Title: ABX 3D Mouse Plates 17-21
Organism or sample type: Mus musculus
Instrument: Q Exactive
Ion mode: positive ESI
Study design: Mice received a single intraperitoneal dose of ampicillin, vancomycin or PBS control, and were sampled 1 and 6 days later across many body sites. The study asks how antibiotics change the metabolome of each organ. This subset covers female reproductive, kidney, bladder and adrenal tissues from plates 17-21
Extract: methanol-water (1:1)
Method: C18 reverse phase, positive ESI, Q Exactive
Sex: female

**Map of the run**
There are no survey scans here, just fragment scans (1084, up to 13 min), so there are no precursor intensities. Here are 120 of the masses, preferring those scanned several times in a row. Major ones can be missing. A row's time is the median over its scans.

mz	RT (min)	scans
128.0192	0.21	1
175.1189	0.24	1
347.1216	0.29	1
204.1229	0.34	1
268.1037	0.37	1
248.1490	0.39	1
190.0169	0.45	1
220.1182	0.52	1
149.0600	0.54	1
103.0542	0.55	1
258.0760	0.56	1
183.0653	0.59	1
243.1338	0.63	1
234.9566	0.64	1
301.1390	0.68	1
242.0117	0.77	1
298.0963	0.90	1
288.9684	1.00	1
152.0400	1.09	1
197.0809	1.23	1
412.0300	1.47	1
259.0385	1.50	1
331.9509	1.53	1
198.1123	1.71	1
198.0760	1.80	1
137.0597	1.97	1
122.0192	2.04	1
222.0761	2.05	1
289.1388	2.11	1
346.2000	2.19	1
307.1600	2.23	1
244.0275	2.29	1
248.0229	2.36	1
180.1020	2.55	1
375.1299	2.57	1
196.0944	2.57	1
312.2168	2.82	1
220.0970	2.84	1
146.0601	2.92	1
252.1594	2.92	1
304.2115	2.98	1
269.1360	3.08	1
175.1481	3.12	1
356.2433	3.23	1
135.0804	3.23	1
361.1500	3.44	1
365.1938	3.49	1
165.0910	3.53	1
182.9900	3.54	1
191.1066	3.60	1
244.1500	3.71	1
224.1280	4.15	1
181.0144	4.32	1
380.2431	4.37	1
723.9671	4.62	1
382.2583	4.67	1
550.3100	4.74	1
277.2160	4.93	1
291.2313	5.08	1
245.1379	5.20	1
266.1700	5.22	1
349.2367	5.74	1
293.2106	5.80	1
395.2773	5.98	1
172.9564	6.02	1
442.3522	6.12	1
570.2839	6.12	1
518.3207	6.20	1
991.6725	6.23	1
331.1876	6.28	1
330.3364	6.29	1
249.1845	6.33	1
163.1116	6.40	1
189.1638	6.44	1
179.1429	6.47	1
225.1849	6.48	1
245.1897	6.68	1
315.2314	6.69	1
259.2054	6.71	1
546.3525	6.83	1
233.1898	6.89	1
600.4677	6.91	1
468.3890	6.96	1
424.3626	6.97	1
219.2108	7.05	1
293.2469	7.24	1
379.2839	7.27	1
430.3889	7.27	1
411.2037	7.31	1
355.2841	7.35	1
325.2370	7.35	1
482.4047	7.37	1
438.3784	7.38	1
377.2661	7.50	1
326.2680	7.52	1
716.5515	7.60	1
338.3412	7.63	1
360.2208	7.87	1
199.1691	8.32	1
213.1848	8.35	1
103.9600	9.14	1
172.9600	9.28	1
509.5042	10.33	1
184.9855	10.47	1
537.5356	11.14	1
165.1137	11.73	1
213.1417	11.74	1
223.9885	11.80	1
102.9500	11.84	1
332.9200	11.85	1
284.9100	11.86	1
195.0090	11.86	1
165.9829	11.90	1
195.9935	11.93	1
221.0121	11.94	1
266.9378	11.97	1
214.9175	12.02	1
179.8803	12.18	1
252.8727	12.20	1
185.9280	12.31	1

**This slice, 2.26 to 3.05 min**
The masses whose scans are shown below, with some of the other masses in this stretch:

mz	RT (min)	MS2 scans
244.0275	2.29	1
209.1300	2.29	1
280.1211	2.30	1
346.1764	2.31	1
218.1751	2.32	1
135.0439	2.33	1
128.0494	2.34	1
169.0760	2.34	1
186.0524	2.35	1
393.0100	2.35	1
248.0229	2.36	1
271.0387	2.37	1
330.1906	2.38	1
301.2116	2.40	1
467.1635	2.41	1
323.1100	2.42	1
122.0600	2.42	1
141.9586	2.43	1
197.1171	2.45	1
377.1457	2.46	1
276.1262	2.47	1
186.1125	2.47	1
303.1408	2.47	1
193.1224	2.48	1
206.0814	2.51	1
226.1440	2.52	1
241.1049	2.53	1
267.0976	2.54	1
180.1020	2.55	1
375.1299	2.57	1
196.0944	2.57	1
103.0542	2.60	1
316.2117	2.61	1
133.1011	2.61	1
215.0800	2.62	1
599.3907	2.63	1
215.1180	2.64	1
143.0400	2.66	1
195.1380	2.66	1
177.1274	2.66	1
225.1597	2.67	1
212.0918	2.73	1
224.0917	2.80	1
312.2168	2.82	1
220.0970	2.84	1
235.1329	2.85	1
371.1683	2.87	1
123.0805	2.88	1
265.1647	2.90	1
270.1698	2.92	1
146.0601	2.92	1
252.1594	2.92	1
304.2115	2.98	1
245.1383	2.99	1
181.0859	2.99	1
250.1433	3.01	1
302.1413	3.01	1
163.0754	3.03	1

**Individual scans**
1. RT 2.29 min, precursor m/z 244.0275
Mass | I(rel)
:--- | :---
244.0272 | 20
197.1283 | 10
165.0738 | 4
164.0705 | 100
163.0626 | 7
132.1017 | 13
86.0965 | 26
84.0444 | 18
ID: C9H10NO5S+; most likely C9H9NO5S as [M+H]+. No structure assigned. Likely class: Organic sulfuric acids and derivatives.
Assigned peaks:
- m/z 84.0444 C4H6NO+
- m/z 164.0705 C9H10NO2+ loss of SO3
- m/z 244.0272 C9H10NO5S+ (precursor)
Possible structures for C9H9NO5S [M+H]+ (probability):
- 16% O=C1CCc2cc(OS(=O)(=O)O)ccc2N1 (in silico)
- 84% none of these

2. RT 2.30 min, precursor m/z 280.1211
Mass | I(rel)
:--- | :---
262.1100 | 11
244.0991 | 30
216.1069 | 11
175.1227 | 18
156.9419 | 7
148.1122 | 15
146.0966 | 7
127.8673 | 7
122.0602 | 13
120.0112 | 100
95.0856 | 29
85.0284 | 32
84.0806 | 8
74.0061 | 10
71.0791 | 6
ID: C11H22NO5S+; most likely C11H21NO5S as [M+H]+. No structure assigned.
Assigned peaks:
- m/z 74.0061 C2H4NS+
- m/z 84.0806 C5H10N+
- m/z 85.0284 C4H5O2+
- m/z 95.0856 C7H11+
- m/z 120.0112 C3H6NO2S+
- m/z 122.0602 C7H8NO+
- m/z 146.0966 C10H12N+
- m/z 148.1122 C10H14N+
- m/z 244.0991 C11H18NO3S+ loss of 2 H2O
- m/z 262.1100 C11H20NO4S+ loss of H2O
Possible structures for C11H21NO5S [M+H]+ (probability):
- 15% CCCCCC(O)C(SCC(N)C(=O)O)C(=O)O (in silico)
- 85% none of these

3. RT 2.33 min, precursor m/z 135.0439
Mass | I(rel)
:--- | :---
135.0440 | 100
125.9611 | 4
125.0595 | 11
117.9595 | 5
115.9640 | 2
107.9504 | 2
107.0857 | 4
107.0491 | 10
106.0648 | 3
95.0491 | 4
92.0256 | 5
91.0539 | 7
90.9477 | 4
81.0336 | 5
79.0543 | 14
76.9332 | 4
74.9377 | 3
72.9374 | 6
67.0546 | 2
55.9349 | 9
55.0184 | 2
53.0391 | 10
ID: The ion is C8H7O2+.
Assigned peaks:
- m/z 53.0391 C4H5+ loss of C4H2O2
- m/z 55.0184 C3H3O+ loss of C5H4O
- m/z 79.0543 C6H7+ loss of C2O2
- m/z 81.0336 C5H5O+ loss of C3H2O
- m/z 91.0539 C7H7+ loss of CO2
- m/z 92.0256 C6H4O+•
- m/z 107.0491 C7H7O+ loss of CO
- m/z 135.0440 C8H7O2+ (precursor)
Possible structures (probability):
- 5% furo[2,3-d]oxepine, C1=Cc2ccoc2C=CO1 as [M+H]+
- 3% P-Anisic acid, COc1ccc(C(=O)O)cc1 as [M+H-H2O]+
- 3% Phthalide, O=C1OCc2ccccc21 as [M+H]+
- 89% none of these

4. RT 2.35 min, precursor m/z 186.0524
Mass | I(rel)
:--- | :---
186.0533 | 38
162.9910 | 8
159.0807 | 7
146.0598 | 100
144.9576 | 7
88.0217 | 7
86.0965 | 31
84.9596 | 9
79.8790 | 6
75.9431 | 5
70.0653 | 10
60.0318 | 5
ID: Tentative composition C9H9NNaO2+. This ion alone may not settle the call.
Assigned peaks:
- m/z 146.0598 C9H8NO+ loss of HNaO
- m/z 186.0533 C9H9NNaO2+ (precursor)

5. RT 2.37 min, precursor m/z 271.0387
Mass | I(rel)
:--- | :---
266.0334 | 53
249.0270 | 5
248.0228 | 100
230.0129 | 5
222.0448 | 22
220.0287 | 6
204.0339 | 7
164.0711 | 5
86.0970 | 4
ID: Likely metal adduct ion.

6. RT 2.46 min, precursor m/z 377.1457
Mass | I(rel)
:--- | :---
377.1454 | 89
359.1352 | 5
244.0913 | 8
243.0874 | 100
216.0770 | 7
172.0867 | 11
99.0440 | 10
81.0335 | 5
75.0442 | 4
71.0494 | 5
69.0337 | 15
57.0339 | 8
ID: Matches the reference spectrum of Riboflavin. Formula C17H20N4O6, ion [M+H]+, structure Cc1cc2nc3c(O)nc(=O)nc-3n(CC(O)C(O)C(O)CO)c2cc1C. (Organoheterocyclic compounds > Pteridines and derivatives).
Assigned peaks:
- m/z 57.0339 C3H5O+
- m/z 69.0337 C4H5O+
- m/z 71.0494 C4H7O+
- m/z 75.0442 C3H7O2+
- m/z 81.0335 C5H5O+
- m/z 99.0440 C5H7O2+
- m/z 172.0867 C10H10N3+
- m/z 216.0770 C11H10N3O2+
- m/z 243.0874 C12H11N4O2+ (*n1c2nc(=O)nc(O)c-2nc2cc(C)c(C)cc21)
- m/z 359.1352 C17H19N4O5+ loss of H2O
- m/z 377.1454 C17H21N4O6+ (precursor)

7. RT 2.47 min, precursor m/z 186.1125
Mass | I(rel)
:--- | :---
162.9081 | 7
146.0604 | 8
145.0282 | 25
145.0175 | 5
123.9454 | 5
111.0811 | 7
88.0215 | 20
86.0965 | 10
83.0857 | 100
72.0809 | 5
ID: The ion is C9H16NO3+.
Assigned peaks:
- m/z 72.0809 C4H10N+
- m/z 83.0857 C6H11+
- m/z 86.0965 C5H12N+
- m/z 111.0811 C7H11O+ loss of C2H5NO2

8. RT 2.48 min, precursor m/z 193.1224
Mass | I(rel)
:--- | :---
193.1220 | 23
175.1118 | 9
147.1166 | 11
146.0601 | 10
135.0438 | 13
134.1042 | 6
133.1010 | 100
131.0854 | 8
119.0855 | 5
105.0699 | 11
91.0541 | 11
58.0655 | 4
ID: The ion is C12H17O2+.
Assigned peaks:
- m/z 91.0541 C7H7+
- m/z 105.0699 C8H9+ loss of C4H8O2
- m/z 119.0855 C9H11+ loss of C3H6O2
- m/z 131.0854 C10H11+ loss of C2H6O2
- m/z 133.1010 C10H13+ loss of C2H4O2
- m/z 135.0438 C8H7O2+ loss of C4H10
- m/z 147.1166 C11H15+ loss of CH2O2
- m/z 175.1118 C12H15O+ loss of H2O
- m/z 193.1220 C12H17O2+ (precursor)
Possible structures for C12H16O2 [M+H]+ (probability):
- 22% CC(=O)OC1CC2CC1C1CC=CC21
- 6% C=C(C)C1C=CC2(C)OC(=O)CC2C1
- 72% none of these

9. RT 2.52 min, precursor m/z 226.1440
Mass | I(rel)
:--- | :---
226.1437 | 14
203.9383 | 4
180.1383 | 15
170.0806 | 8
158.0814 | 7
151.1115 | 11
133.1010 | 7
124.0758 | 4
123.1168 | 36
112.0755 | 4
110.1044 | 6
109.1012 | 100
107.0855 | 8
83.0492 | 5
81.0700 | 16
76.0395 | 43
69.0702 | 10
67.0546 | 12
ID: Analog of *N=CC(=O)O with * = one 8:1 acyl chain; mass difference +28.0313, +C2H4. 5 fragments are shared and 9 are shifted. Ion C12H20NO3+, neutral C12H19NO3. The link is tentative.
Assigned peaks:
- m/z 67.0546 C5H7+
- m/z 76.0395 C2H6NO2+
- m/z 81.0700 C6H9+
- m/z 83.0492 C5H7O+
- m/z 107.0855 C8H11+
- m/z 109.1012 C8H13+
- m/z 123.1168 C9H15+
- m/z 133.1010 C10H13+ loss of C2H7NO3
- m/z 151.1115 C10H15O+ loss of C2H5NO2
- m/z 180.1383 C11H18NO+ loss of CH2O2
- m/z 226.1437 C12H20NO3+ (precursor)

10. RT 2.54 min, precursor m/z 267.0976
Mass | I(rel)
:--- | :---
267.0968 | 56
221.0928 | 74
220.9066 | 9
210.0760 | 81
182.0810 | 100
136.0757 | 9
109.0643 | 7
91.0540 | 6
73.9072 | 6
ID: C12H15N2O5+; most likely C12H14N2O5 as [M+H]+. No structure assigned. Likely class: Carboxylic acids and derivatives.
Assigned peaks:
- m/z 91.0540 C7H7+
- m/z 109.0643 C7H9O+
- m/z 136.0757 C8H10NO+
- m/z 182.0810 C9H12NO3+ loss of C3H3NO2
- m/z 210.0760 C10H12NO4+ loss of C2H3NO
- m/z 221.0928 C11H13N2O3+ loss of CH2O2
- m/z 267.0968 C12H15N2O5+ (precursor)
Possible structures for C12H14N2O5 [M+H]+ (probability):
- 19% O=C(O)CCCc1ccc(C(=O)NCC(=O)O)nc1 (in silico)
- 81% none of these

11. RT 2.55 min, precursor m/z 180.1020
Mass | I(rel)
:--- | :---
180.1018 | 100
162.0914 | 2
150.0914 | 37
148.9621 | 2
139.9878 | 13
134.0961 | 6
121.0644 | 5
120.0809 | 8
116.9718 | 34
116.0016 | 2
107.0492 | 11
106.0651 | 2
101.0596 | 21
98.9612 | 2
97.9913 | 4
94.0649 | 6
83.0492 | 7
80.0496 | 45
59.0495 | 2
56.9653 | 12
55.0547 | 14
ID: The ion is C10H14NO2+.
Assigned peaks:
- m/z 55.0547 C4H7+
- m/z 59.0495 C3H7O+
- m/z 80.0496 C5H6N+
- m/z 83.0492 C5H7O+ loss of C5H7NO
- m/z 94.0649 C6H8N+ loss of C4H6O2
- m/z 101.0596 C5H9O2+ loss of C5H5N
- m/z 106.0651 C7H8N+ loss of C3H6O2
- m/z 107.0492 C7H7O+ loss of C3H7NO
- m/z 120.0809 C8H10N+ loss of C2H4O2
- m/z 121.0644 C8H9O+ loss of C2H5NO
- m/z 134.0961 C9H12N+ loss of CH2O2
- m/z 150.0914 C9H12NO+ loss of CH2O
- m/z 162.0914 C10H12NO+ loss of H2O
- m/z 180.1018 C10H14NO2+ (precursor)
Possible structures for C10H14NO2 [M]+ (probability):
- 29% carboxybutylpyridinium, O=C(O)CCCC[n+]1ccccc1
- 71% none of these

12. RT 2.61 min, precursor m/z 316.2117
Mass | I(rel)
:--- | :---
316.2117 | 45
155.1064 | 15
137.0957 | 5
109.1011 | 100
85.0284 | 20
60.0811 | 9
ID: The ion is C16H30NO5+. Likely class: Fatty Acyls.
Assigned peaks:
- m/z 60.0811 C3H10N+
- m/z 85.0284 C4H5O2+
- m/z 109.1011 C8H13+
- m/z 137.0957 C9H13O+
- m/z 155.1064 C9H15O2+
- m/z 316.2117 C16H30NO5+ (precursor)

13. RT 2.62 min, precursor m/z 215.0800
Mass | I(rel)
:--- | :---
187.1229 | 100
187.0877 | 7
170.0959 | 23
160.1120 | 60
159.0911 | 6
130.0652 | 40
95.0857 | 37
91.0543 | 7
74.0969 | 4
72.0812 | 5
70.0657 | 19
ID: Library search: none. No confident formula. Fragments with one fitting formula: 159.0911 C10H11N2+, 130.0652 C9H8N+, 95.0857 C7H11+, 91.0543 C7H7+, 72.0812 C4H10N+, 70.0657 C4H8N+. Commonly read as 130.0652 (indole methylene), 70.0657 (proline immonium), though other structures fit.

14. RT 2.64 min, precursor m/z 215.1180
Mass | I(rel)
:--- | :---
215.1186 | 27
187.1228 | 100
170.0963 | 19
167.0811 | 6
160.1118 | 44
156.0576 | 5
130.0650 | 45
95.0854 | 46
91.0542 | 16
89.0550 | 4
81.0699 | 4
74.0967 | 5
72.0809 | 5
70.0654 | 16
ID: The ion is C13H15N2O+.
Assigned peaks:
- m/z 70.0654 C4H8N+
- m/z 72.0809 C4H10N+
- m/z 81.0699 C6H9+
- m/z 91.0542 C7H7+
- m/z 95.0854 C7H11+
- m/z 130.0650 C9H8N+ loss of C4H7NO
- m/z 160.1118 C11H14N+ loss of C2HNO
- m/z 170.0963 C12H12N+ loss of CH3NO
- m/z 187.1228 C12H15N2+ loss of CO
- m/z 215.1186 C13H15N2O+ (precursor)

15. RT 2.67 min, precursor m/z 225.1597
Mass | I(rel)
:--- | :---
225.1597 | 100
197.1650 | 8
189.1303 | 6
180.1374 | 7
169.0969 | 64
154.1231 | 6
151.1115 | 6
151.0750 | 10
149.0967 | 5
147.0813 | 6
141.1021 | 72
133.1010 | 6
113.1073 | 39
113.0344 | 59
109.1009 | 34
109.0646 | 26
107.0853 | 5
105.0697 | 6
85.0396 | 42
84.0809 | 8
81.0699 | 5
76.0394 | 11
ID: The ion is C12H21N2O2+.
Assigned peaks:
- m/z 76.0394 C2H6NO2+
- m/z 81.0699 C6H9+
- m/z 84.0809 C5H10N+
- m/z 85.0396 C3H5N2O+
- m/z 105.0697 C8H9+
- m/z 107.0853 C8H11+
- m/z 109.0646 C7H9O+
- m/z 109.1009 C8H13+
- m/z 113.0344 C4H5N2O2+
- m/z 113.1073 C6H13N2+
- m/z 133.1010 C10H13+ loss of C2H8N2O2
- m/z 141.1021 C7H13N2O+ loss of C5H8O
- m/z 147.0813 C10H11O+
- m/z 149.0967 C10H13O+ loss of C2H8N2O
- m/z 151.0750 C9H11O2+ loss of C3H10N2
- m/z 151.1115 C10H15O+ loss of C2H6N2O
- m/z 154.1231 C9H16NO+ loss of C3H5NO
- m/z 169.0969 C8H13N2O2+ loss of C4H8
- m/z 180.1374 C11H18NO+ loss of CH3NO
- m/z 197.1650 C11H21N2O+ loss of CO
- m/z 225.1597 C12H21N2O2+ (precursor)
Possible structures for C12H20N2O2 [M+H]+ (probability):
- 12% 3,4-bis(tert-butylamino)cyclobut-3-ene-1,2-dione, CC(C)(C)Nc1c(NC(C)(C)C)c(=O)c1=O
- 4% 3,4-bis(butylamino)cyclobut-3-ene-1,2-dione, CCCCNc1c(NCCCC)c(=O)c1=O
- 84% none of these

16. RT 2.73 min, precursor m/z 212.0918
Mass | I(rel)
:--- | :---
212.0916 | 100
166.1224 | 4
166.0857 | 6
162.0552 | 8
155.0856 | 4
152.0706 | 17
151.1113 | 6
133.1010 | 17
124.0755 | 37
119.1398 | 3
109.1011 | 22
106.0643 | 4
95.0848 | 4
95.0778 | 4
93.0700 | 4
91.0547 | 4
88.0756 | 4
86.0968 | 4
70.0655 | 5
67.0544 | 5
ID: The ion is C10H14NO4+.
Assigned peaks:
- m/z 67.0544 C5H7+
- m/z 70.0655 C4H8N+
- m/z 88.0756 C4H10NO+
- m/z 91.0547 C7H7+
- m/z 93.0700 C7H9+
- m/z 95.0848 C7H11+
- m/z 106.0643 C7H8N+
- m/z 109.1011 C8H13+
- m/z 124.0755 C7H10NO+ loss of C3H4O3
- m/z 152.0706 C8H10NO2+ loss of C2H4O2
- m/z 162.0552 C9H8NO2+
- m/z 166.0857 C9H12NO2+ loss of CH2O2
- m/z 212.0916 C10H14NO4+ (precursor)

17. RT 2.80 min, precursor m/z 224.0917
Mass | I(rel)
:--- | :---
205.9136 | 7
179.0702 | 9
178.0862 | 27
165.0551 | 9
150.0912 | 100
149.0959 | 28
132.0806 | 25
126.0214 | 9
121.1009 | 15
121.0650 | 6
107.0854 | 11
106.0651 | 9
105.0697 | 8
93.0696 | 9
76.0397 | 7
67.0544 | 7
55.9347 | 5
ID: C11H14NO4+; most likely C11H13NO4 as [M+H]+. No structure assigned. Likely class: Carboxylic acids and derivatives.
Assigned peaks:
- m/z 67.0544 C5H7+
- m/z 76.0397 C2H6NO2+
- m/z 93.0696 C7H9+
- m/z 105.0697 C8H9+
- m/z 106.0651 C7H8N+
- m/z 107.0854 C8H11+
- m/z 121.0650 C8H9O+
- m/z 121.1009 C9H13+
- m/z 132.0806 C9H10N+ loss of C2H4O4
- m/z 149.0959 C10H13O+ loss of CHNO3
- m/z 150.0912 C9H12NO+ loss of C2H2O3
- m/z 165.0551 C9H9O3+ loss of C2H5NO
- m/z 178.0862 C10H12NO2+ loss of CH2O2
- m/z 179.0702 C10H11O3+ loss of CH3NO

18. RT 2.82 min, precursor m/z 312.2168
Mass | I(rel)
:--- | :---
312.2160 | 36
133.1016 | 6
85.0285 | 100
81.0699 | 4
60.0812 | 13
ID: C17H30NO4+; most likely C17H29NO4 as [M+H]+. No structure assigned. Likely class: Fatty Acyls.
Assigned peaks:
- m/z 60.0812 C3H10N+
- m/z 81.0699 C6H9+
- m/z 85.0285 C4H5O2+
- m/z 133.1016 C10H13+
- m/z 312.2160 C17H30NO4+ (precursor)

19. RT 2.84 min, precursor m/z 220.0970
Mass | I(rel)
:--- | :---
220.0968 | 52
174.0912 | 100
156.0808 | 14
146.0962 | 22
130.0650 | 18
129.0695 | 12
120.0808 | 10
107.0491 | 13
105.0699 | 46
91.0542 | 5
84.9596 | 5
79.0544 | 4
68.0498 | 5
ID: The ion is C12H14NO3+. Likely class: Carboxylic acids and derivatives.
Assigned peaks:
- m/z 68.0498 C4H6N+
- m/z 79.0544 C6H7+
- m/z 91.0542 C7H7+
- m/z 105.0699 C8H9+
- m/z 107.0491 C7H7O+
- m/z 120.0808 C8H10N+
- m/z 129.0695 C10H9+ loss of C2H5NO3
- m/z 130.0650 C9H8N+ loss of C3H6O3
- m/z 146.0962 C10H12N+ loss of C2H2O3
- m/z 156.0808 C11H10N+ loss of CH2O2 + H2O
- m/z 174.0912 C11H12NO+ loss of CH2O2
- m/z 220.0968 C12H14NO3+ (precursor)

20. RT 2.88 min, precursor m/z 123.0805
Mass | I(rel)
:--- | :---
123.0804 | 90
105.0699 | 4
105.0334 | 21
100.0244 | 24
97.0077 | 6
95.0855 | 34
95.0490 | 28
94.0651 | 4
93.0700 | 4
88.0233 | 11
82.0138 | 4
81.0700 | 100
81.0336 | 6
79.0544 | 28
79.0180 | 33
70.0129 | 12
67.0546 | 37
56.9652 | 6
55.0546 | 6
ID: C8H11O+; most likely C8H10O as [M+H]+. No structure assigned.
Assigned peaks:
- m/z 55.0546 C4H7+ loss of C4H4O
- m/z 67.0546 C5H7+ loss of C3H4O
- m/z 79.0180 C5H3O+ loss of C3H8
- m/z 79.0544 C6H7+ loss of C2H4O
- m/z 81.0336 C5H5O+ loss of C3H6
- m/z 81.0700 C6H9+ loss of C2H2O
- m/z 93.0700 C7H9+ loss of CH2O
- m/z 95.0490 C6H7O+ loss of C2H4
- m/z 95.0855 C7H11+ loss of CO
- m/z 105.0699 C8H9+ loss of H2O
- m/z 123.0804 C8H11O+ (precursor)
Possible structures for C8H10O [M+H]+ (probability):
- 14% 4-Ethylphenol, CCc1ccc(O)cc1
- 7% 1-Phenylethanol, CC(O)c1ccccc1
- 4% 2-Ethylphenol, CCc1ccccc1O
- 3% 2-Methylbenzyl alcohol, Cc1ccccc1CO
- 72% none of these

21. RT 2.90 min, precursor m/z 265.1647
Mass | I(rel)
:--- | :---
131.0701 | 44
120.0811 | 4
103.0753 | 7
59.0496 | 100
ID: C12H25O6+; most likely C12H24O6 as [M+H]+. No structure assigned.
Assigned peaks:
- m/z 59.0496 C3H7O+
- m/z 103.0753 C5H11O2+
- m/z 131.0701 C6H11O3+
Possible structures for C12H24O6 [M+H]+ (probability):
- 16% CC(O)COC(C)COC(C)COC(C)C(=O)O (in silico)
- 11% 2-[2-(2-hydroxypropoxy)propoxy]propyl 2-hydroxypropanoate, CC(O)COC(C)COC(C)COC(=O)C(C)O
- 3% CC(CO)OCC(C)OCC(C)OCC(O)C=O
- 70% none of these

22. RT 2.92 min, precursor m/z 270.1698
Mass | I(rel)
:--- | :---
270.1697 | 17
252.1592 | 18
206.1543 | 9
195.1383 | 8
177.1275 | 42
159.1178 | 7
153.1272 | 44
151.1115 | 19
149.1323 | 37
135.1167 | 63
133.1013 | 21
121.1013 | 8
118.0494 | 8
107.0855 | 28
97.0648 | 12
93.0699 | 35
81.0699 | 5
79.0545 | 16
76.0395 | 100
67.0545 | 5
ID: C14H24NO4+; most likely C14H23NO4 as [M+H]+. No structure assigned. Likely class: Carboxylic acids and derivatives.
Assigned peaks:
- m/z 67.0545 C5H7+
- m/z 76.0395 C2H6NO2+
- m/z 79.0545 C6H7+
- m/z 81.0699 C6H9+
- m/z 93.0699 C7H9+
- m/z 97.0648 C6H9O+
- m/z 107.0855 C8H11+
- m/z 118.0494 C4H8NO3+
- m/z 121.1013 C9H13+
- m/z 133.1013 C10H13+
- m/z 135.1167 C10H15+
- m/z 149.1323 C11H17+
- m/z 151.1115 C10H15O+
- m/z 153.1272 C10H17O+
- m/z 177.1275 C12H17O+ loss of C2H7NO3
- m/z 195.1383 C12H19O2+ loss of C2H5NO2
- m/z 206.1543 C13H20NO+ loss of CH2O2 + H2O
- m/z 252.1592 C14H22NO3+ loss of H2O
- m/z 270.1697 C14H24NO4+ (precursor)
Possible structures for C14H23NO4 [M+H]+ (probability):
- 12% CCCCCC1C(=O)CCC1CC(=O)NCC(=O)O (in silico)
- 88% none of these

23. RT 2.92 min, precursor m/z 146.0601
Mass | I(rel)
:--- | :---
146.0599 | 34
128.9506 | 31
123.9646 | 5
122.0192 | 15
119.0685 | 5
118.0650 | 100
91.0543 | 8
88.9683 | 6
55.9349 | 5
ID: The ion is C9H8NO+. Likely class: Indoles and derivatives.
Assigned peaks:
- m/z 91.0543 C7H7+ loss of C2HNO
- m/z 118.0650 C8H8N+ loss of CO
- m/z 146.0599 C9H8NO+ (precursor)

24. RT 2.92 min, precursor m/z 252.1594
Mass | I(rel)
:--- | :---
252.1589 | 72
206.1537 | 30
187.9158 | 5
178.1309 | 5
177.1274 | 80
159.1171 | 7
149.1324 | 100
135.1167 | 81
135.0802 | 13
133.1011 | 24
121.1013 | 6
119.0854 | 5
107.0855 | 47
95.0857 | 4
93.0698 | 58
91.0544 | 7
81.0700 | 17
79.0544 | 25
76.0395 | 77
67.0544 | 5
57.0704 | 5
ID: Elutes with scan 22, and the two masses fit one molecule, C14H23NO4, as [M+H]+ there and [M+H-H2O]+ here. So this ion is probably C14H22NO3+.
Assigned peaks:
- m/z 67.0544 C5H7+
- m/z 76.0395 C2H6NO2+
- m/z 79.0544 C6H7+
- m/z 81.0700 C6H9+
- m/z 93.0698 C7H9+
- m/z 95.0857 C7H11+
- m/z 107.0855 C8H11+
- m/z 121.1013 C9H13+
- m/z 133.1011 C10H13+
- m/z 135.0802 C9H11O+
- m/z 135.1167 C10H15+
- m/z 149.1324 C11H17+
- m/z 159.1171 C12H15+ loss of C2H7NO3
- m/z 177.1274 C12H17O+ loss of C2H5NO2
- m/z 206.1537 C13H20NO+ loss of CH2O2
- m/z 252.1589 C14H22NO3+ (precursor)

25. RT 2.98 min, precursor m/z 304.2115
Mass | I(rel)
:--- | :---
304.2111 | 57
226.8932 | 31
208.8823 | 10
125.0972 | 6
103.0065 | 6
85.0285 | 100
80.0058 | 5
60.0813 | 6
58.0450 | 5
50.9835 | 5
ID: Fragments are those of a acylcarnitine. Mass fits CAR 8:0;O, C15H29NO5, as [M+H]+.
Assigned peaks:
- m/z 60.0813 C3H10N+
- m/z 85.0285 C4H5O2+
- m/z 304.2111 C15H30NO5+ (precursor)

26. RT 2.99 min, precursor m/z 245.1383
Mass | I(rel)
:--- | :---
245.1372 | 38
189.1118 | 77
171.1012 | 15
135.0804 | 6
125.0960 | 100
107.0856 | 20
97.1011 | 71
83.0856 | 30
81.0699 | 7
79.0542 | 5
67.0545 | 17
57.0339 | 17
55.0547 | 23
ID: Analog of Diethyl 2-methyl-3-oxosuccinate (CCOC(=O)C(=O)C(C)C(=O)OCC); mass difference +42.0470, +C3H6. 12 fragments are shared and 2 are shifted. Ion C12H21O5+, neutral C12H20O5. Treat the relationship as a lead only.
Assigned peaks:
- m/z 55.0547 C4H7+
- m/z 57.0339 C3H5O+
- m/z 67.0545 C5H7+
- m/z 79.0542 C6H7+
- m/z 81.0699 C6H9+
- m/z 83.0856 C6H11+
- m/z 97.1011 C7H13+
- m/z 107.0856 C8H11+
- m/z 125.0960 C8H13O+
- m/z 135.0804 C9H11O+
- m/z 171.1012 C9H15O3+ loss of C3H6O2
- m/z 189.1118 C9H17O4+ loss of C3H4O
- m/z 245.1372 C12H21O5+ (precursor)

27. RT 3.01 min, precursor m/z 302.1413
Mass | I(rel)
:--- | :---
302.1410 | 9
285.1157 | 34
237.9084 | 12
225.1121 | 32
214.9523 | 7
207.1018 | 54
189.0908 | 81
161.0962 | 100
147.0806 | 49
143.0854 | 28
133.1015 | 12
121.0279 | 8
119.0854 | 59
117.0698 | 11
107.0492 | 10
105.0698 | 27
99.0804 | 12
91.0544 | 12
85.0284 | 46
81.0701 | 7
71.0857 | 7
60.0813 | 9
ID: The ion is C14H24NO4S+.
Assigned peaks:
- m/z 71.0857 C5H11+
- m/z 81.0701 C6H9+
- m/z 85.0284 C4H5O2+
- m/z 91.0544 C7H7+
- m/z 99.0804 C6H11O+
- m/z 105.0698 C8H9+
- m/z 107.0492 C7H7O+
- m/z 117.0698 C9H9+
- m/z 119.0854 C9H11+
- m/z 121.0279 C7H5O2+
- m/z 133.1015 C10H13+
- m/z 143.0854 C11H11+
- m/z 147.0806 C10H11O+
- m/z 161.0962 C11H13O+
- m/z 189.0908 C12H13O2+
- m/z 207.1018 C12H15O3+
- m/z 225.1121 C12H17O4+ loss of C2H7NS
- m/z 285.1157 C14H21O4S+ loss of NH3
- m/z 302.1410 C14H24NO4S+ (precursor)

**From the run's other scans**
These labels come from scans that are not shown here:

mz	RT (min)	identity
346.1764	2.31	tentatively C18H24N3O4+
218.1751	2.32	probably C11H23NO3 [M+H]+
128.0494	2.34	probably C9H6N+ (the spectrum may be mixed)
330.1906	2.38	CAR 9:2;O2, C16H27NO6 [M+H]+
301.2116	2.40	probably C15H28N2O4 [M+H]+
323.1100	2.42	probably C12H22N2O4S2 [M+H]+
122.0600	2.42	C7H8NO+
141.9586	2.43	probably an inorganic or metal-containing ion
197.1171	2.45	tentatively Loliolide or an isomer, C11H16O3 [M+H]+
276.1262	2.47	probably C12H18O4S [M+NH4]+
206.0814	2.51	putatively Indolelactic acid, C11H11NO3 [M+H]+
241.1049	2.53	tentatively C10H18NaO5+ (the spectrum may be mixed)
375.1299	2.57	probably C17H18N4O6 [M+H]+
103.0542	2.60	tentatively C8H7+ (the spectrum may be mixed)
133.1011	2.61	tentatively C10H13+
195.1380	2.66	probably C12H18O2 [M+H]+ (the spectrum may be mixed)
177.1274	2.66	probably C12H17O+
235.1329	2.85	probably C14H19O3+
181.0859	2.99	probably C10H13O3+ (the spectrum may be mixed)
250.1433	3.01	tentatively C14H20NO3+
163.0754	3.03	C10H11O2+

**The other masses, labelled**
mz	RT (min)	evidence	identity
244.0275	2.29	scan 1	probably C9H9NO5S [M+H]+
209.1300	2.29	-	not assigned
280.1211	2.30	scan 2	probably C11H21NO5S [M+H]+
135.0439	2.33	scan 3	C8H7O2+
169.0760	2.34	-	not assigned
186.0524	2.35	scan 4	tentatively C9H9NNaO2+
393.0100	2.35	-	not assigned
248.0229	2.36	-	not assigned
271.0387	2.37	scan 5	probably a metal adduct ion
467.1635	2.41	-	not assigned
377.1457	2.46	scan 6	putatively Riboflavin, C17H20N4O6 [M+H]+
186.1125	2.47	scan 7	C9H16NO3+
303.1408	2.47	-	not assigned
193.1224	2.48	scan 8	C12H17O2+
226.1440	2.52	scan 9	C12H20NO3+
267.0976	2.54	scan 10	probably C12H14N2O5 [M+H]+
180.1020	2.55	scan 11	C10H14NO2+
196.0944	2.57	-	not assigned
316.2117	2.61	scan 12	C16H30NO5+
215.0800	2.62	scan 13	not assigned
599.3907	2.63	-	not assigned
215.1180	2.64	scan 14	C13H15N2O+
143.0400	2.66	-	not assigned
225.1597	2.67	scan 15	C12H21N2O2+
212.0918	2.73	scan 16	C10H14NO4+
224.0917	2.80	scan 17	probably C11H13NO4 [M+H]+
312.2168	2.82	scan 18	probably C17H29NO4 [M+H]+
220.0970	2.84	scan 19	C12H14NO3+
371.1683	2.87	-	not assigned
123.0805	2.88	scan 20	probably C8H10O [M+H]+
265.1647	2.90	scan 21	probably C12H24O6 [M+H]+
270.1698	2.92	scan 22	probably C14H23NO4 [M+H]+
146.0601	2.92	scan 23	C9H8NO+
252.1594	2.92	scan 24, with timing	probably [M+H-H2O]+ of the molecule that gives 270.1698 (C14H23NO4)
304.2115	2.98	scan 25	CAR 8:0;O, C15H29NO5 [M+H]+
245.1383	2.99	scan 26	C12H21O5+
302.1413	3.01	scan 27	C14H24NO4S+

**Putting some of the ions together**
- At 2.92 min, 2 masses probably come from one molecule, C14H23NO4: 270.1698 [M+H]+ and 252.1594 [M+H-H2O]+.